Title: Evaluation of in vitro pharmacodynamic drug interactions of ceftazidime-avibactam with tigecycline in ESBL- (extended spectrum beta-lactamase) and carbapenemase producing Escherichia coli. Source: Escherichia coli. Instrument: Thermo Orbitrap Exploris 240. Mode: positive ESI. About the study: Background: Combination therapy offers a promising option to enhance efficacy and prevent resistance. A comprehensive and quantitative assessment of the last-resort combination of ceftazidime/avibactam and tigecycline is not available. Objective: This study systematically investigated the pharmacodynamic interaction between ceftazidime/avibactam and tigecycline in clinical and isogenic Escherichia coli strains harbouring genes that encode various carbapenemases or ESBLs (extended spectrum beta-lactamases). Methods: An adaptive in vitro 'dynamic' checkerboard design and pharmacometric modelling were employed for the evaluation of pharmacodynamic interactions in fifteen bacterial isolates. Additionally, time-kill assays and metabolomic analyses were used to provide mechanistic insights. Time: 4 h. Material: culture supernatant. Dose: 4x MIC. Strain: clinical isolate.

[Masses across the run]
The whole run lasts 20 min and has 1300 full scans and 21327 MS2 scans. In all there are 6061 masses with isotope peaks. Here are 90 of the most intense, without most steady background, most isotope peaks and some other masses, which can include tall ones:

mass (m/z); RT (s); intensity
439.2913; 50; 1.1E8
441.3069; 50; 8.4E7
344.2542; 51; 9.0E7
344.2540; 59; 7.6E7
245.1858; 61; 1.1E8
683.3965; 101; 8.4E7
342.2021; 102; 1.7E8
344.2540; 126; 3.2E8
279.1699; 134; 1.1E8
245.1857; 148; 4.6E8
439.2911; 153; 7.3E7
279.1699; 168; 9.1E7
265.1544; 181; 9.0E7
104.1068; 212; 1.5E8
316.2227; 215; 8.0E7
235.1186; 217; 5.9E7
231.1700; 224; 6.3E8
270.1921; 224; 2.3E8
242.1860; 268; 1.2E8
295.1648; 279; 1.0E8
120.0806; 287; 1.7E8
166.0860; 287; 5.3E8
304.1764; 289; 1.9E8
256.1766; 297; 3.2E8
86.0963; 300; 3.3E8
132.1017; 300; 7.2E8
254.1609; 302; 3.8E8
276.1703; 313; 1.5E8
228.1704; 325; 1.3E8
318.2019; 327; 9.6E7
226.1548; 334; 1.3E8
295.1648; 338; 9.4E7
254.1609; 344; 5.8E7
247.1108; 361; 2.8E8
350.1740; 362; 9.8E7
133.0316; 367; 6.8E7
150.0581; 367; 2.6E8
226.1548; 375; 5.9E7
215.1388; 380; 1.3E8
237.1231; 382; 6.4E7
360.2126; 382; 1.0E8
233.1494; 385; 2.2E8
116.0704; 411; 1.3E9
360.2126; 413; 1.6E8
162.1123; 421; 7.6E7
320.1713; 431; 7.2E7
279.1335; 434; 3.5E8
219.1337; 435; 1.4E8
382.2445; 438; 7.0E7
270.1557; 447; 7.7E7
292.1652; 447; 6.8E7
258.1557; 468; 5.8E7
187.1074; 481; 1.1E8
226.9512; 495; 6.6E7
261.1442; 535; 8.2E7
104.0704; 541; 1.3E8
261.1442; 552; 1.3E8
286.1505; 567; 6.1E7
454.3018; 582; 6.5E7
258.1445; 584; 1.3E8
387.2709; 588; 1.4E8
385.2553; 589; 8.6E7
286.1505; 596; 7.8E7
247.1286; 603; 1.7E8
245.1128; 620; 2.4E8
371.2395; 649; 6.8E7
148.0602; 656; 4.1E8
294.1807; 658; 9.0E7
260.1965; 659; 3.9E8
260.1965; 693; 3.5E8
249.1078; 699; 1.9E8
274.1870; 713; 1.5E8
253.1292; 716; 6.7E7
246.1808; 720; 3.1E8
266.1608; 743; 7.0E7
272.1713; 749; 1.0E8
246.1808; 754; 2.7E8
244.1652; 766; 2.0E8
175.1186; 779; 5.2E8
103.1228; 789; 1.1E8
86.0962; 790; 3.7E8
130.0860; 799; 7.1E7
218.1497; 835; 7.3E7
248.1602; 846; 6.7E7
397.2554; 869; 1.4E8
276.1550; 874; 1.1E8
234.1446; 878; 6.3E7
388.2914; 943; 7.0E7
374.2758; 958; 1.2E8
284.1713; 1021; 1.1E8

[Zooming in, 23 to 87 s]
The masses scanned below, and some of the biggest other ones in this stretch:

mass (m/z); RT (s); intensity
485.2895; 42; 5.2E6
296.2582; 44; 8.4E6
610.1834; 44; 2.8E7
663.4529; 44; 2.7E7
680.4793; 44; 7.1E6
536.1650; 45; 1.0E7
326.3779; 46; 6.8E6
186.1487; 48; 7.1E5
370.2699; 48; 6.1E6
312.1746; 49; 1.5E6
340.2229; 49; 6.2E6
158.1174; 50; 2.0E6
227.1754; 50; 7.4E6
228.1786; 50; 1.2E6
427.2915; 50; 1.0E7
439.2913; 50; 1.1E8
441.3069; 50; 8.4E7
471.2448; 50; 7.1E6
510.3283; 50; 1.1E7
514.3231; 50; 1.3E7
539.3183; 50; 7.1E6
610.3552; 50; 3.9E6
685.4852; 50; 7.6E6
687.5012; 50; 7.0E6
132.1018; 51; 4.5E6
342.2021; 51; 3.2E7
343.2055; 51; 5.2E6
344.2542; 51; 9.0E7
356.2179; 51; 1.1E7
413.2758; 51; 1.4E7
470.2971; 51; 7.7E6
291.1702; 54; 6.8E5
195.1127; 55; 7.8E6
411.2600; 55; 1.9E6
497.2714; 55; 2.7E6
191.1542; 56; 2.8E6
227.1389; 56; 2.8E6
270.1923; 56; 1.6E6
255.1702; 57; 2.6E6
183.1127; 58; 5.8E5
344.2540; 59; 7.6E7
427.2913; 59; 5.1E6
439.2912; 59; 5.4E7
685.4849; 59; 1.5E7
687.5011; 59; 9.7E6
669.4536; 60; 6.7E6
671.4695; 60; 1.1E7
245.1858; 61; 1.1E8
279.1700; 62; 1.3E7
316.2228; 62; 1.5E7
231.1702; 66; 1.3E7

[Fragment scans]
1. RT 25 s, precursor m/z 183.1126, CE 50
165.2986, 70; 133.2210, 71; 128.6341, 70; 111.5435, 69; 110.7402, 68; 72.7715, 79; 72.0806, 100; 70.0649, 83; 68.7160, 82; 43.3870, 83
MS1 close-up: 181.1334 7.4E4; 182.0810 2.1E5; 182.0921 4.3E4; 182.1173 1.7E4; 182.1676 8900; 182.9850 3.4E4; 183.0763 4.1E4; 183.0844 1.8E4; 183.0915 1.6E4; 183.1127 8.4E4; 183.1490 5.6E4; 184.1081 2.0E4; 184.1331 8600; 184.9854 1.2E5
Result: Ion C9H15N2O2+, likely [M+H]+ of C9H14N2O2; structure open. Some main peaks are unassigned, so the spectrum may be mixed. The spectrum may be mixed.

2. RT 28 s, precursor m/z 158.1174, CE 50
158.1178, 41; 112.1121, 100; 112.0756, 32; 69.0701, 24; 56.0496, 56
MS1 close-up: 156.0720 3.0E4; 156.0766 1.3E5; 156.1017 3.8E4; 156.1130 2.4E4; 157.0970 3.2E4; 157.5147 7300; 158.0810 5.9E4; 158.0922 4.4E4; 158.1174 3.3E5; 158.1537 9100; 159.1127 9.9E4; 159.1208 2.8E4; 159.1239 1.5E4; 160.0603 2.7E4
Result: Ion C8H16NO2+, likely [M+H]+ of C8H15NO2; structure open. Confidence 0.84. Likely class: Carboxylic acids and derivatives.
Ranked candidates for C8H15NO2 [M+H]+:
azocane-2-carboxylic acid, O=C(O)C1CCCCCCN1 (0.28)
something else (0.72)
Fragment ions:
56.0496 = C3H6N+
69.0701 = C5H9+ loss of C3H7NO2
112.0756 = C6H10NO+ loss of C2H6O
112.1121 = C7H14N+ loss of CH2O2
158.1178 = precursor

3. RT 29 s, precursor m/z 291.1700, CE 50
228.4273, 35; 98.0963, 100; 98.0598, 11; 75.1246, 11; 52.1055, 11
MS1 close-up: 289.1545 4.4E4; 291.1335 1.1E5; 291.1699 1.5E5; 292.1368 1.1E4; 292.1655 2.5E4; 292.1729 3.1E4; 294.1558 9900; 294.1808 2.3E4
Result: Ion C16H23N2O3+, likely [M+H]+ of C16H22N2O3; structure open. Confidence 0.95.
Ranked candidates for C16H22N2O3 [M+H]+:
ethyl piperidinoacetylaminobenzoate, CCOC(=O)c1ccc(NC(=O)CN2CCCCC2)cc1 (0.38)
something else (0.62)
Fragment ions:
98.0598 = C5H8NO+
98.0963 = C6H12N+

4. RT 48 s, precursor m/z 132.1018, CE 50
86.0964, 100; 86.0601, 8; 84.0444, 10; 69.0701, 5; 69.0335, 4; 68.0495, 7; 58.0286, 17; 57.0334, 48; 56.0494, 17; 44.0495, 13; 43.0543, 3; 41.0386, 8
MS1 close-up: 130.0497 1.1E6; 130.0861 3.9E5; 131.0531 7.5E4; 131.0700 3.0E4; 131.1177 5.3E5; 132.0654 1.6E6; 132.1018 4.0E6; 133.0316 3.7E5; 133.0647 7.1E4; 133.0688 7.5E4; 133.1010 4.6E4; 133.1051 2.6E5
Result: [M+H]+ of C6H13NO2; probably Leucine, CC(C)CC(N)C(=O)O or a near isomer. Confidence 0.83. Likely class: Carboxylic acids and derivatives.
Fragment ions:
41.0386 = C3H5+ loss of C3H9NO2
44.0495 = C2H6N+ loss of C4H8O2
56.0494 = C3H6N+ loss of C3H8O2
57.0334 = C3H5O+ loss of C3H9NO
58.0286 = C2H4NO+ loss of C4H10O
68.0495 = C4H6N+
69.0335 = C4H5O+
69.0701 = C5H9+ loss of CH5NO2
84.0444 = C4H6NO+
86.0601 = C4H8NO+ loss of C2H6O
86.0964 = C5H12N+ loss of CH2O2

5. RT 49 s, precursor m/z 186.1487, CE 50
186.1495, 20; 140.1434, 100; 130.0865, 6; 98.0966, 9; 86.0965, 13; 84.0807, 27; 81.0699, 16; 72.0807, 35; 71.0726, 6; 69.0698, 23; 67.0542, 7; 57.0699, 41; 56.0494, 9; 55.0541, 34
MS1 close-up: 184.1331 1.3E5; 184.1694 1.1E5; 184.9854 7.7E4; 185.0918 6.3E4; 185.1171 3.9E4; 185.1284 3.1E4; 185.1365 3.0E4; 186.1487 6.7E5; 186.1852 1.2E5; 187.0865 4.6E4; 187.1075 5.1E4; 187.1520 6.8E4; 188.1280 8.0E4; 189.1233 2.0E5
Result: Ion formula C10H20NO2+; adduct and structure open. Confidence 1.00.
Fragment ions:
55.0541 = C4H7+
56.0494 = C3H6N+
57.0699 = C4H9+
67.0542 = C5H7+
69.0698 = C5H9+
72.0807 = C4H10N+
81.0699 = C6H9+
84.0807 = C5H10N+
86.0965 = C5H12N+
98.0966 = C6H12N+ loss of C4H8O2
130.0865 = C6H12NO2+ loss of C4H8
140.1434 = C9H18N+ loss of CH2O2
186.1495 = precursor

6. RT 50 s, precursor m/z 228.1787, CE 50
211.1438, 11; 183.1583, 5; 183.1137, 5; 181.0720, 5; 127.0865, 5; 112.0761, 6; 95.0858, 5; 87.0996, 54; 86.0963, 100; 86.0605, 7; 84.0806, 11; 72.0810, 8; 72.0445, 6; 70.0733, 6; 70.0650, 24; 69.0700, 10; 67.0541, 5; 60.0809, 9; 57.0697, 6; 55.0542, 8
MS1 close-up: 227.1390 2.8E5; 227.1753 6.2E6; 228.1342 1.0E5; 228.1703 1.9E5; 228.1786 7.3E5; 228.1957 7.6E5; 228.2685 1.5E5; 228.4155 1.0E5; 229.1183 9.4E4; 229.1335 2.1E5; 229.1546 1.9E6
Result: Ion formula C12H23N2O2+; adduct and structure open. The selected precursor is its M+1 isotope peak. Confidence 0.97. The spectrum may be mixed.

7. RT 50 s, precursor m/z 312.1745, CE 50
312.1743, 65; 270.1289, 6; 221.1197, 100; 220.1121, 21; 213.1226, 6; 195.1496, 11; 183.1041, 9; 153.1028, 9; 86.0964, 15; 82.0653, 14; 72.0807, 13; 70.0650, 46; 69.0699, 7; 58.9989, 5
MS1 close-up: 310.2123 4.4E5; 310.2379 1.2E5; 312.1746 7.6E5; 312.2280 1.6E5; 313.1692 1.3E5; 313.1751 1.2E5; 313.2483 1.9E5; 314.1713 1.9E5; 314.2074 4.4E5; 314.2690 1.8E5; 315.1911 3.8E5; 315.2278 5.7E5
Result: Precursor ion composition C23H22N+; no structure assigned.
Fragment ions:
69.0699 = C5H9+
70.0650 = C4H8N+
72.0807 = C4H10N+
82.0653 = C5H8N+
86.0964 = C5H12N+
220.1121 = C16H14N+ loss of C7H8
221.1197 = C16H15N+•
312.1743 = precursor

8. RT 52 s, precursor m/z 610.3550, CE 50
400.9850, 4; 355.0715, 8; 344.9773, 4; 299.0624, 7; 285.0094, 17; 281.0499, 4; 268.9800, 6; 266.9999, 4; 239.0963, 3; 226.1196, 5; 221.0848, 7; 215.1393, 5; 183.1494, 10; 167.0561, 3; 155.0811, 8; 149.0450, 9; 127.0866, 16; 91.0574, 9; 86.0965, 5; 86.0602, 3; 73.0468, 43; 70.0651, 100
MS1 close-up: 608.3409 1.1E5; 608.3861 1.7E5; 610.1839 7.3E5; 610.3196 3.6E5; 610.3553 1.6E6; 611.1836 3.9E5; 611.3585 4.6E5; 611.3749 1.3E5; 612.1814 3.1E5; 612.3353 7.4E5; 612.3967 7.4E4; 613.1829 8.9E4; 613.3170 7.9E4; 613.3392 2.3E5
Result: Ion C28H48N7O8+, likely [M+H]+ of C28H47N7O8; structure open. A better scan would help confirm this. Confidence 0.91.
Fragment ions:
70.0651 = C4H8N+
86.0965 = C5H12N+
127.0866 = C6H11N2O+
155.0811 = C7H11N2O2+
183.1494 = C10H19N2O+
215.1393 = C10H19N2O3+
285.0094 = C8H5N4O8+
299.0624 = C10H11N4O7+

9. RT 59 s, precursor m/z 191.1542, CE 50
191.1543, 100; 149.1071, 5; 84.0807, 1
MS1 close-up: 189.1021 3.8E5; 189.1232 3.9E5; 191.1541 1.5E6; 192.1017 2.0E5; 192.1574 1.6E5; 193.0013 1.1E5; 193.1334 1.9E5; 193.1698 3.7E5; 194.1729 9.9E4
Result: Ion C12H19N2+, likely [M+H]+ of C12H18N2; structure open. Confidence 0.89.
Fragment ions:
84.0807 = C5H10N+
149.1071 = C9H13N2+ loss of C3H6
191.1543 = precursor

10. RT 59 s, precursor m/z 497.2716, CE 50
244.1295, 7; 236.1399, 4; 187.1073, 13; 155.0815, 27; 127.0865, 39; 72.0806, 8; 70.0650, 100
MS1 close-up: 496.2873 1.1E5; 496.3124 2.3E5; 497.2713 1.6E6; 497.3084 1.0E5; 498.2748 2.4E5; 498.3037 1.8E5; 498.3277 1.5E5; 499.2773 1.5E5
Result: [M+H]+ of C22H36N6O7; a weak lead is CC(NC(=O)C1CCCN1C(=O)CNC(=O)C(NC(=O)C1CCCN1C(=O)CN)C(C)C)C(=O)O or something close to it. Confidence 0.53.
Ranked candidates for C22H36N6O7 [M+H]+:
CC(NC(=O)C1CCCN1C(=O)CNC(=O)C(NC(=O)C1CCCN1C(=O)CN)C(C)C)C(=O)O (0.41)
something else (0.59)
Fragment ions:
70.0650 = C4H8N+
72.0806 = C4H10N+
127.0865 = C6H11N2O+
155.0815 = C7H11N2O2+
187.1073 = C8H15N2O3+
244.1295 = C10H18N3O4+

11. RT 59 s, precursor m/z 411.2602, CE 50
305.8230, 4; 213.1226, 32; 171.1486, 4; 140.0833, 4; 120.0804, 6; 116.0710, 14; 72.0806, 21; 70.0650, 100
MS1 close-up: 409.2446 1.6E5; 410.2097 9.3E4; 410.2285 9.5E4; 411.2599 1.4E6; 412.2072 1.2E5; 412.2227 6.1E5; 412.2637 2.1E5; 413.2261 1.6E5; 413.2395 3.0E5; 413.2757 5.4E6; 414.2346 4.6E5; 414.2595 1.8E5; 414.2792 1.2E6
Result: [M+H]+ of C20H34N4O5; a weak lead is CC(C)C(N)C(=O)NC(C(=O)N1CCCC1C(=O)N1CCCC1C(=O)O)C(C)C or something close to it. Confidence 0.53.
Ranked candidates for C20H34N4O5 [M+H]+:
CC(C)C(N)C(=O)NC(C(=O)N1CCCC1C(=O)N1CCCC1C(=O)O)C(C)C (0.48)
something else (0.52)
Fragment ions:
70.0650 = C4H8N+
72.0806 = C4H10N+
116.0710 = C5H10NO2+
120.0804 = C8H10N+
171.1486 = C9H19N2O+
213.1226 = C10H17N2O3+

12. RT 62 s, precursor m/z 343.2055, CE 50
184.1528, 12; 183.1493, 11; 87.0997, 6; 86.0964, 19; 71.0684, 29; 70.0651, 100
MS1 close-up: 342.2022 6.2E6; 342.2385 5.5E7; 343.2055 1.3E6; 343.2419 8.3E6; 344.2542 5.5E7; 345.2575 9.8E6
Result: Ion C16H28N3O5+, likely [M+H]+ of C16H27N3O5; structure open. The selected precursor is its M+1 isotope peak. Confidence 0.90. The spectrum may be mixed.

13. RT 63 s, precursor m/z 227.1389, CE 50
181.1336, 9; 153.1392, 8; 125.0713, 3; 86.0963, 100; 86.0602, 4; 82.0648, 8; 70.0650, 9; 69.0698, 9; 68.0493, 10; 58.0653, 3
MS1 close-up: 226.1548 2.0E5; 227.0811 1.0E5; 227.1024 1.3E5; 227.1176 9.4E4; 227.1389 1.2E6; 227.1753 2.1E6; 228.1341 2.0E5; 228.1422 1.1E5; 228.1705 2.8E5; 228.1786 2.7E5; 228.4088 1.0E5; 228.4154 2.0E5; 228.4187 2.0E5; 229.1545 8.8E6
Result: Ion C11H19N2O3+, likely [M+H]+ of C11H18N2O3; structure open. Confidence 0.85. Likely class: Carboxylic acids and derivatives. The spectrum may be mixed.
Ranked candidates for C11H18N2O3 [M+H]+:
CCC(C)C1NC(=O)C2C(O)CCN2C1=O (0.08)
CCC(C)C1NC(=O)C2CCC(O)N2C1=O (0.05)
cyclo(2-Hydroxy-Pro-Leu), CC(C)CC1NC(=O)C2(O)CCCN2C1=O (0.04)
Staphyloamide A, CCC(C)C1NC(=O)C2(O)CCCN2C1=O (0.04)
CC(C)CC1NC(=O)C2C(O)CCN2C1=O (0.03)
something else (0.76)
Fragment ions:
68.0493 = C4H6N+
69.0698 = C5H9+
70.0650 = C4H8N+
82.0648 = C5H8N+
86.0602 = C4H8NO+
86.0963 = C5H12N+
153.1392 = C9H17N2+ loss of C2H2O3
181.1336 = C10H17N2O+ loss of CH2O2

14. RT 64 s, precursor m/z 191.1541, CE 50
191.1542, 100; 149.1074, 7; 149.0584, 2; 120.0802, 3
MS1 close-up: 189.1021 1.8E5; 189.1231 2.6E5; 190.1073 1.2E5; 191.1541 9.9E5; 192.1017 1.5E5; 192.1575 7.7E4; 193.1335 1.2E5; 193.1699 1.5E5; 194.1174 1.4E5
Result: Ion C12H19N2+, likely [M+H]+ of C12H18N2; structure open. Confidence 0.83.
Fragment ions:
120.0802 = C8H10N+ loss of C4H9N
149.1074 = C9H13N2+ loss of C3H6
191.1542 = precursor

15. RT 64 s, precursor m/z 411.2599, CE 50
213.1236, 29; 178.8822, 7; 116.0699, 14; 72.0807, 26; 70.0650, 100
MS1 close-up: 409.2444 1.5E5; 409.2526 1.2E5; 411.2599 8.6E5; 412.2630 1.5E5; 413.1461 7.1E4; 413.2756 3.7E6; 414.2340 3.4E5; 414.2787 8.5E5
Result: [M+H]+ of C20H34N4O5; a weak lead is CC(C)C(N)C(=O)NC(C(=O)N1CCCC1C(=O)N1CCCC1C(=O)O)C(C)C or something close to it. Confidence 0.53.
Ranked candidates for C20H34N4O5 [M+H]+:
CC(C)C(N)C(=O)NC(C(=O)N1CCCC1C(=O)N1CCCC1C(=O)O)C(C)C (0.48)
something else (0.52)
Fragment ions:
70.0650 = C4H8N+
72.0807 = C4H10N+
116.0699 = C5H10NO2+
213.1236 = C10H17N2O3+

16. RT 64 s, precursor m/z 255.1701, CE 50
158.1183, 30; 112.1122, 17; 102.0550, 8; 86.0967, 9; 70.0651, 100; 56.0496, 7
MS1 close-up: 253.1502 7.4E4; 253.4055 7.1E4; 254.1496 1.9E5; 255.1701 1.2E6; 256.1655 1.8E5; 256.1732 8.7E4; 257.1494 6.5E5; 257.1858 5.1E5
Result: Ion C13H23N2O3+, likely [M+H]+ of C13H22N2O3; structure open. Confidence 0.77. Likely class: Carboxylic acids and derivatives.
Fragment ions:
56.0496 = C3H6N+
70.0651 = C4H8N+
86.0967 = C5H12N+
102.0550 = C4H8NO2+
112.1122 = C7H14N+
158.1183 = C8H16NO2+ loss of C5H7NO

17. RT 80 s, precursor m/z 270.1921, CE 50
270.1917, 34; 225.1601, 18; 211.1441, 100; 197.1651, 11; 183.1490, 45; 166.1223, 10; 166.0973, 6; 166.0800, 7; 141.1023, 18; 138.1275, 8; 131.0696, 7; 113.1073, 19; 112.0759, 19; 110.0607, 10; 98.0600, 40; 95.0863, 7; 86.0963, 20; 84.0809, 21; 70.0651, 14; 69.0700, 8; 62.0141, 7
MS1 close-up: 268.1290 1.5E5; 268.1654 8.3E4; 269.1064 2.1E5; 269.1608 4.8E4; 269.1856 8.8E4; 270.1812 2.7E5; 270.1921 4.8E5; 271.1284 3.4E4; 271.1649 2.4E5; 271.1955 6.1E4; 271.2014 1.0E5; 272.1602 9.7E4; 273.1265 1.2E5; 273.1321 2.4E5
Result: [M+H]+ of C12H23N5O2; a weak lead is cyclo(L-Leu-Arg), CC(C)CC1NC(=O)C(CCCNC(=N)N)NC1=O or something close to it. Confidence 0.52.
Ranked candidates for C12H23N5O2 [M+H]+:
cyclo(L-Leu-Arg), CC(C)CC1NC(=O)C(CCCNC(=N)N)NC1=O (0.44)
CCC(C)C1NC(=O)C(CCCNC(=N)N)NC1=O (in silico) (0.07)
something else (0.49)
Fragment ions:
69.0700 = C5H9+
70.0651 = C4H8N+
84.0809 = C5H10N+
86.0963 = C5H12N+
95.0863 = C7H11+
98.0600 = C5H8NO+
110.0607 = C6H8NO+
112.0759 = C6H10NO+
113.1073 = C6H13N2+
138.1275 = C9H16N+
141.1023 = C7H13N2O+
166.0973 = C8H12N3O+
166.1223 = C10H16NO+
183.1490 = C10H19N2O+ loss of C2H5N3O
197.1651 = C11H21N2O+ loss of CH3N3O
211.1441 = C11H19N2O2+ loss of CH5N3
270.1917 = precursor

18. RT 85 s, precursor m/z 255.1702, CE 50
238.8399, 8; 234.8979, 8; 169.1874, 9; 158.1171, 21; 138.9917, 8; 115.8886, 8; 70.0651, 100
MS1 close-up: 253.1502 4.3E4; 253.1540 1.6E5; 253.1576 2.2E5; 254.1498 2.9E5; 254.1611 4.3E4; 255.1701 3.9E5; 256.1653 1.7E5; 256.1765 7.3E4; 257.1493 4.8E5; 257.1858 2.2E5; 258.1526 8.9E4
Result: Best ion formula, uncertain: C13H23N2O3+. Confidence 0.67. Likely class: Carboxylic acids and derivatives.
Ranked candidates for C13H22N2O3 [M+H]+:
O=C(O)C1CCC(CNC(=O)C2CCCN2)CC1 (0.11)
something else (0.89)
Fragment ions:
70.0651 = C4H8N+
158.1171 = C8H16NO2+ loss of C5H7NO

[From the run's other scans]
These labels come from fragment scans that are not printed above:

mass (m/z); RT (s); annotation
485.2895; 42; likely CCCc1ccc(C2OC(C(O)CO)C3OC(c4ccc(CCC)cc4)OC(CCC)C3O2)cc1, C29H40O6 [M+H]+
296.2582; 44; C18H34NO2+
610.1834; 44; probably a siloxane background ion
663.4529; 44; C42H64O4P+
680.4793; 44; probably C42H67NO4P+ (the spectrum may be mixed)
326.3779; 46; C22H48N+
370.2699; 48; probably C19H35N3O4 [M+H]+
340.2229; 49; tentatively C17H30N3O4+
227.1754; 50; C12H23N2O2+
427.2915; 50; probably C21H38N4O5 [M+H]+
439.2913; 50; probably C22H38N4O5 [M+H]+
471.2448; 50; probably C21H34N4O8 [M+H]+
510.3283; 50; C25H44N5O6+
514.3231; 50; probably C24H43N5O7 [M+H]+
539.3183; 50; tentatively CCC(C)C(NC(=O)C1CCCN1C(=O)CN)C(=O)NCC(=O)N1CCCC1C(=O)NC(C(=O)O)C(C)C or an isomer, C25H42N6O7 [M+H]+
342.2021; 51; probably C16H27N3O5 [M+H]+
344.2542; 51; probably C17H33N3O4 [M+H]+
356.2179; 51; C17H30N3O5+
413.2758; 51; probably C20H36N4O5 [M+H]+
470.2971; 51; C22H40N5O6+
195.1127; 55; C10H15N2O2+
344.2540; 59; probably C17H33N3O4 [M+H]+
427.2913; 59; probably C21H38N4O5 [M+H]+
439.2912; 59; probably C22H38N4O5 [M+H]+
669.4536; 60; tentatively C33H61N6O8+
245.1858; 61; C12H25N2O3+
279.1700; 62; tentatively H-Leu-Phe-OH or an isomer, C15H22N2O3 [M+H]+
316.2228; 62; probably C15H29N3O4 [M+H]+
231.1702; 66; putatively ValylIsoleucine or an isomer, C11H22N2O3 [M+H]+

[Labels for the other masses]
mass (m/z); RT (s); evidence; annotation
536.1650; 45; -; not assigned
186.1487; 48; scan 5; C10H20NO2+
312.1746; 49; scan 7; C23H22N+
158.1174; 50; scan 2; probably C8H15NO2 [M+H]+
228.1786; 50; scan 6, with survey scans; probably an isotope peak of 227.1754
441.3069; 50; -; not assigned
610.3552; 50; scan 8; probably C28H47N7O8 [M+H]+
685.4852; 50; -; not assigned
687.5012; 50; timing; probably [2M+H]+ of the molecule that gives 344.2542 (C17H33N3O4)
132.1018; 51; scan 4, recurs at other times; likely Leucine or an isomer, C6H13NO2 [M+H]+ (perhaps background, or a peak's tail)
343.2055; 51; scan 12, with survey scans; probably an isotope peak of 342.2021
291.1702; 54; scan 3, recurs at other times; probably C16H22N2O3 [M+H]+ (perhaps background, or a peak's tail)
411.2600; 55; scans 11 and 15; tentatively CC(C)C(N)C(=O)NC(C(=O)N1CCCC1C(=O)N1CCCC1C(=O)O)C(C)C or an isomer, C20H34N4O5 [M+H]+
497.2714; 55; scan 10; tentatively CC(NC(=O)C1CCCN1C(=O)CNC(=O)C(NC(=O)C1CCCN1C(=O)CN)C(C)C)C(=O)O or an isomer, C22H36N6O7 [M+H]+
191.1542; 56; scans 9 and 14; probably C12H18N2 [M+H]+
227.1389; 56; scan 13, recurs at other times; probably C11H18N2O3 [M+H]+ (the spectrum may be mixed) (perhaps background, or a peak's tail)
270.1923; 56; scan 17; tentatively cyclo(L-Leu-Arg) or an isomer, C12H23N5O2 [M+H]+
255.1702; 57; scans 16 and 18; probably C13H22N2O3 [M+H]+
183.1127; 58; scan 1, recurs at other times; probably C9H14N2O2 [M+H]+ (the spectrum may be mixed) (perhaps background, or a peak's tail)
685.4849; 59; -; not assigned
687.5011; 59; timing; probably [2M+H]+ of the molecule that gives 344.2540 (C17H33N3O4)
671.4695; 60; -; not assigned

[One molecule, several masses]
- At 51 s, 2 masses probably come from one molecule, C17H33N3O4: 344.2542 [M+H]+ and 687.5012 [2M+H]+.
- At 59 s, 2 masses probably come from one molecule, C17H33N3O4: 344.2540 [M+H]+ and 687.5011 [2M+H]+.